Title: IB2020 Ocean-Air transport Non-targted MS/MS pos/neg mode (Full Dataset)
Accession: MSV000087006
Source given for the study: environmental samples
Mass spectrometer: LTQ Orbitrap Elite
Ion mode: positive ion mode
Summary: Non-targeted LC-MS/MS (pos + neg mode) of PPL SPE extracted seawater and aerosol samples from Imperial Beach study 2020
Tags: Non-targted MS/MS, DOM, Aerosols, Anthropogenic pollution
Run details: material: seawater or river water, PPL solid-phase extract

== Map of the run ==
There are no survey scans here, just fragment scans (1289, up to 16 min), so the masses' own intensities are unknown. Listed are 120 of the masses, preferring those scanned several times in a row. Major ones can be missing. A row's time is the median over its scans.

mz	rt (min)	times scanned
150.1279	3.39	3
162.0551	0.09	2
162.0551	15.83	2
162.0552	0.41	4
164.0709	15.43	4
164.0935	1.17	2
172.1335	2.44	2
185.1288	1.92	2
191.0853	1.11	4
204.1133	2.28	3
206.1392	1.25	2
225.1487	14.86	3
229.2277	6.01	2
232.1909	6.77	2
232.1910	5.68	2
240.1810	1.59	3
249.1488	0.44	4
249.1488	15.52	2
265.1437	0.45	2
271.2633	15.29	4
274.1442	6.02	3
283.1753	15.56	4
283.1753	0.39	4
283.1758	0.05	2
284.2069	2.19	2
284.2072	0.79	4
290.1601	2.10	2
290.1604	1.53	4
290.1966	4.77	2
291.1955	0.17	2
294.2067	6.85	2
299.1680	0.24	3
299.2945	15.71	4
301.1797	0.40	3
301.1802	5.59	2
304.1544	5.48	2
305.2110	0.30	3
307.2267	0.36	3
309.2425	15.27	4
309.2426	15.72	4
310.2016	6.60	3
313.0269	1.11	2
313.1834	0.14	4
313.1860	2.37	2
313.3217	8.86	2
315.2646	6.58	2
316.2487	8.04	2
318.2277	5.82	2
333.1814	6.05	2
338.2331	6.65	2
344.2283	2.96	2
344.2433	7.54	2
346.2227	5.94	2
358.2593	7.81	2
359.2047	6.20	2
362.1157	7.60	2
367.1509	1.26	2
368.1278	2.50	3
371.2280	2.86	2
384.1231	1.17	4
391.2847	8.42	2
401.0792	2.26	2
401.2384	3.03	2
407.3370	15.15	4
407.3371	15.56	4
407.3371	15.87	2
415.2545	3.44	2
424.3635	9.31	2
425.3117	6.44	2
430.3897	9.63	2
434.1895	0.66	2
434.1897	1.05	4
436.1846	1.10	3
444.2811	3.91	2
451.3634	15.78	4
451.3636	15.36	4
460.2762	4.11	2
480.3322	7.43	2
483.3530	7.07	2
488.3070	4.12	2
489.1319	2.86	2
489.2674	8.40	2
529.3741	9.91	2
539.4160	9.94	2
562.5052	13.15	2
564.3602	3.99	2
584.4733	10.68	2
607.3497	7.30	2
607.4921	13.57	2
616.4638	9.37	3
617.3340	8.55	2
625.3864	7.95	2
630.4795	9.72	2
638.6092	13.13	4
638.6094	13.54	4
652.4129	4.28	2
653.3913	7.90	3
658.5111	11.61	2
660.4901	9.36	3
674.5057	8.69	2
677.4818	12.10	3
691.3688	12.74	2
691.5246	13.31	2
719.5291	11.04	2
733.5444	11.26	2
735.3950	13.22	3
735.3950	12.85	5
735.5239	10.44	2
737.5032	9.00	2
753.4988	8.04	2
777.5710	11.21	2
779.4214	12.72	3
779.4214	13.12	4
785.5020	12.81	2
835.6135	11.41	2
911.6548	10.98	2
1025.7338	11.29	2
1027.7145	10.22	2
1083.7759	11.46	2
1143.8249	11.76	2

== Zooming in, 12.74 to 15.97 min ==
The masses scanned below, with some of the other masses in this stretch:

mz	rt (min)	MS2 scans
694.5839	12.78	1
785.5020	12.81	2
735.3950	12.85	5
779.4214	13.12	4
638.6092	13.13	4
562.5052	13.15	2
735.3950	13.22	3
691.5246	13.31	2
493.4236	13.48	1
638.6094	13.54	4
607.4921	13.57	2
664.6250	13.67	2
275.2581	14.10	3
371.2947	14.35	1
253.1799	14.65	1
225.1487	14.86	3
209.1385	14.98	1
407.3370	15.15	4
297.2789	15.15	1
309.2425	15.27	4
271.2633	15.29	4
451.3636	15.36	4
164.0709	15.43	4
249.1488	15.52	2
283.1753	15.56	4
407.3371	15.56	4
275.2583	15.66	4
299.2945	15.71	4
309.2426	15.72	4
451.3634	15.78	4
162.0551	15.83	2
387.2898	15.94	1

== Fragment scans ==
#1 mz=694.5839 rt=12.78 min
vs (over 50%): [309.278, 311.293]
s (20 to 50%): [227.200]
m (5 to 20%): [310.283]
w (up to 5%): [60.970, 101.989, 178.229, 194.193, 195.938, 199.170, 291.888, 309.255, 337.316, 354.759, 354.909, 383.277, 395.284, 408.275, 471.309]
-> Tentative formulas, best first: C38H80NO9+ 0.63. Assuming C38H80NO9+: assigned ions: 311.293 C20H39O2+, 309.278 C20H37O2+, 227.200 C14H27O2+.

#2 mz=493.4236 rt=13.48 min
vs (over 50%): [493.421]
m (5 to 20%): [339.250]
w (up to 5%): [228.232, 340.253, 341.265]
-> Tentative composition C29H58NaO4+. Possibly formed in the source. (p = 0.64).
Peak assignments:
  339.250 C18H36NaO4+ (C11H22 lost)
  341.265 C18H38NaO4+ (C11H20 lost)
  493.421 C29H58NaO4+ precursor

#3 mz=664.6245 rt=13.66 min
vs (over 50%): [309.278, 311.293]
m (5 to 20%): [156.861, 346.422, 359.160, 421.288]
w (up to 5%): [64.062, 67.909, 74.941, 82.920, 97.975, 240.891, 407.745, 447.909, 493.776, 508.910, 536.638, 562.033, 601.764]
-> Tentative formulas, best first: C42H82NO4+ 0.51. Assuming C42H82NO4+: fragments: 311.293 C20H39O2+, 309.278 C20H37O2+.

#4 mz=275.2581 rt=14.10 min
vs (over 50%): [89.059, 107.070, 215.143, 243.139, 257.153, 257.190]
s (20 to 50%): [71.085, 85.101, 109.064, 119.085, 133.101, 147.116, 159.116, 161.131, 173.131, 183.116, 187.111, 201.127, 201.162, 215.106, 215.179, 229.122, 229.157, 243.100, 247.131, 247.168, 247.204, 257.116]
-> Small ions: 107.070 C4H11O3+, 89.059 C4H9O2+, 85.101 C6H13+, 71.085 C5H11+. Commonly read as 89.059 (polyethylene glycol unit), though other structures fit.

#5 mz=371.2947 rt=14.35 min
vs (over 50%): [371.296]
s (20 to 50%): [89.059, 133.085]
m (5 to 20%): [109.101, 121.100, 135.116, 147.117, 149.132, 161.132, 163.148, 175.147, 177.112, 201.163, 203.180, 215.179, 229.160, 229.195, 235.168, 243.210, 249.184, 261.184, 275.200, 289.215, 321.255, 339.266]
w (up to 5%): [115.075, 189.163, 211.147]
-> Precursor loses CH4O to 339.266. Small ions: 163.148 C12H19+, 161.132 C12H17+, 149.132 C11H17+, 147.117 C11H15+, 135.116 C10H15+, 133.085 C6H13O3+, 121.100 C9H13+, 115.075 C6H11O2+, 109.101 C8H13+, 89.059 C4H9O2+. Commonly read as 133.085 (polyethylene glycol unit), 89.059 (polyethylene glycol unit), though other structures fit.

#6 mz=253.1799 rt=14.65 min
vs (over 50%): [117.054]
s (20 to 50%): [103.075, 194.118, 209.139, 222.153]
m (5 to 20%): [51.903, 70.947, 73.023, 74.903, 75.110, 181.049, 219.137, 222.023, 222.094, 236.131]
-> Tentative composition C15H25O3+. (p = 0.81).
Peak assignments:
  103.075 C5H11O2+ (C10H14O lost)
  117.054 C5H9O3+ (C10H16 lost)
  219.137 C14H19O2+

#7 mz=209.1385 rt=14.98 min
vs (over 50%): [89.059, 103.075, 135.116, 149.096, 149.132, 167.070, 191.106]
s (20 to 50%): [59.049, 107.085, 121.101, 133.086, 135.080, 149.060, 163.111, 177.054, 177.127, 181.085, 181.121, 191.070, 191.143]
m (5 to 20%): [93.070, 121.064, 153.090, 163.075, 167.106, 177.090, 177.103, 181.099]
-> Tentatively COCCOCCOCCOCCO or a related isomer (C9H20O5, [M+H]+).

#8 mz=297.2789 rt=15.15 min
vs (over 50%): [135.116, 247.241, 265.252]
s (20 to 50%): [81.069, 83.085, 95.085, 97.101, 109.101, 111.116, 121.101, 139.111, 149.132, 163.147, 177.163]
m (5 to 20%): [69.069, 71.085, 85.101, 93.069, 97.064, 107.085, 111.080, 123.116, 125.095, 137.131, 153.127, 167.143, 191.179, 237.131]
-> Likely formula C19H36O2 ([M+H]+, ion C19H37O2+). (p = 0.83). Class: Fatty Acyls.
Peak assignments:
  69.069 C5H9+
  71.085 C5H11+
  81.069 C6H9+
  83.085 C6H11+
  85.101 C6H13+
  93.069 C7H9+
  95.085 C7H11+
  97.064 C6H9O+
  97.101 C7H13+
  107.085 C8H11+
  109.101 C8H13+ (C11H24O2 lost)
  111.080 C7H11O+ (C12H26O lost)
  111.116 C8H15+ (C11H22O2 lost)
  121.101 C9H13+
  123.116 C9H15+ (C10H22O2 lost)
  125.095 C8H13O+ (C11H24O lost)
  135.116 C10H15+
  137.131 C10H17+ (C9H20O2 lost)
  139.111 C9H15O+ (C10H22O lost)
  149.132 C11H17+
  153.127 C10H17O+ (C9H20O lost)
  163.147 C12H19+
  167.143 C11H19O+ (C8H18O lost)
  247.241 C18H31+
  265.252 C18H33O+ (CH4O lost)

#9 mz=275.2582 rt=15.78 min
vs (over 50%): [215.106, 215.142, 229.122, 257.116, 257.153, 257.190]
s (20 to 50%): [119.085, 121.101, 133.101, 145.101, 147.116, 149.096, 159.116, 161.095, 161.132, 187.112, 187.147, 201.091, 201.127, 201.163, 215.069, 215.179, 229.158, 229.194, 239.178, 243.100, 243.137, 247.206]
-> Tentative composition C16H35O3+. This spectrum alone may not be enough to confirm it.

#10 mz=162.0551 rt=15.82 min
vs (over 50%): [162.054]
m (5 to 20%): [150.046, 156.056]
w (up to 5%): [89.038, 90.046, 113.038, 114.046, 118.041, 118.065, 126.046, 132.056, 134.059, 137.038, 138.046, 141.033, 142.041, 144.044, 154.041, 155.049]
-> The ion is C9H8NO2+.

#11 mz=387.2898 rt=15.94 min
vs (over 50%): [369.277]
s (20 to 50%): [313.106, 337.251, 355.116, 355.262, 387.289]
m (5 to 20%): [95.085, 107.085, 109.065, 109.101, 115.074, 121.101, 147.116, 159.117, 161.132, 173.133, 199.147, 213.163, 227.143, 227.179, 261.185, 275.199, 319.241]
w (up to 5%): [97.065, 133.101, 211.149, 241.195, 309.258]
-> Tentatively Cholic Acid, Methyl Ester, COC(=O)CCC(C)C1CCC2C3C(O)CC4CC(O)CCC4(C)C3CC(O)C12C or a related isomer (C25H42O5, [M+H-2H2O]+). (p = 0.51).
Peak assignments:
  95.085 C7H11+
  97.065 C6H9O+
  107.085 C8H11+
  109.065 C7H9O+
  109.101 C8H13+
  115.074 C6H11O2+
  121.101 C9H13+
  133.101 C10H13+
  147.116 C11H15+
  159.117 C12H15+
  161.132 C12H17+
  199.147 C15H19+ (C10H20O3 lost)
  213.163 C16H21+ (C9H18O3 lost)
  227.143 C16H19O+ (C9H20O2 lost)
  227.179 C17H23+ (C8H16O3 lost)
  261.185 C17H25O2+ (C8H14O lost)
  275.199 C18H27O2+ (C7H12O lost)
  319.241 C24H31+
  337.251 C24H33O+
  355.262 C24H35O2+ (CH4O lost)
  369.277 C25H37O2+ (H2O lost)
  387.289 C25H39O3+ precursor

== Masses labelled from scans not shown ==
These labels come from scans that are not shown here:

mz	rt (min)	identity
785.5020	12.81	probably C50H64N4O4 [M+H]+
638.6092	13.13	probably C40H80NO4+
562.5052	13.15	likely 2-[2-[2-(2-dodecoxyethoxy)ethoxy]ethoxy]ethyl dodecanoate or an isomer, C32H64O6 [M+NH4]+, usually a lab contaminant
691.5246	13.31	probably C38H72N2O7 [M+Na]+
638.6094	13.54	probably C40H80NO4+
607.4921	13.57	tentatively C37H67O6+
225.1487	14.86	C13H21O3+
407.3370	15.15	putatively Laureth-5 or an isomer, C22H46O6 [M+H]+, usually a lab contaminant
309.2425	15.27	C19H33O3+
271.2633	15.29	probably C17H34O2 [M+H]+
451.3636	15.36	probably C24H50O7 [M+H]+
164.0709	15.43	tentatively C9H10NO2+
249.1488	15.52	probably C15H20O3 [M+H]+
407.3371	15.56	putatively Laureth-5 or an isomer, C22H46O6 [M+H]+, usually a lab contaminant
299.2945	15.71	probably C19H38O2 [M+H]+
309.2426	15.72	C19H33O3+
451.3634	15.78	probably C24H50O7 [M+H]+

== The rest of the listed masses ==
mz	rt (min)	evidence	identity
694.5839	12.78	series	likely a PEG-type polymer or detergent, one of a series with steps of C2H4O
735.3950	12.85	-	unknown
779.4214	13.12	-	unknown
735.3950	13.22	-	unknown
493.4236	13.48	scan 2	tentatively C29H58NaO4+
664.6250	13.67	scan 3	unknown
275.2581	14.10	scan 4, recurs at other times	unknown (perhaps background, or a peak's tail)
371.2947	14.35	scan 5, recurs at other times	unknown (perhaps background, or a peak's tail)
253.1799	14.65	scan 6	tentatively C15H25O3+
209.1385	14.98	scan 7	tentatively COCCOCCOCCOCCO or an isomer, C9H20O5 [M+H]+, usually a lab contaminant
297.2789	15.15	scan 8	probably C19H36O2 [M+H]+
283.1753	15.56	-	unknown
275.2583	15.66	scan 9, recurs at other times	tentatively C16H35O3+ (perhaps background, or a peak's tail)
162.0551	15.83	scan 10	probably C9H8NO2+
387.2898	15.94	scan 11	tentatively Cholic Acid, Methyl Ester or an isomer, C25H42O5 [M+H-2H2O]+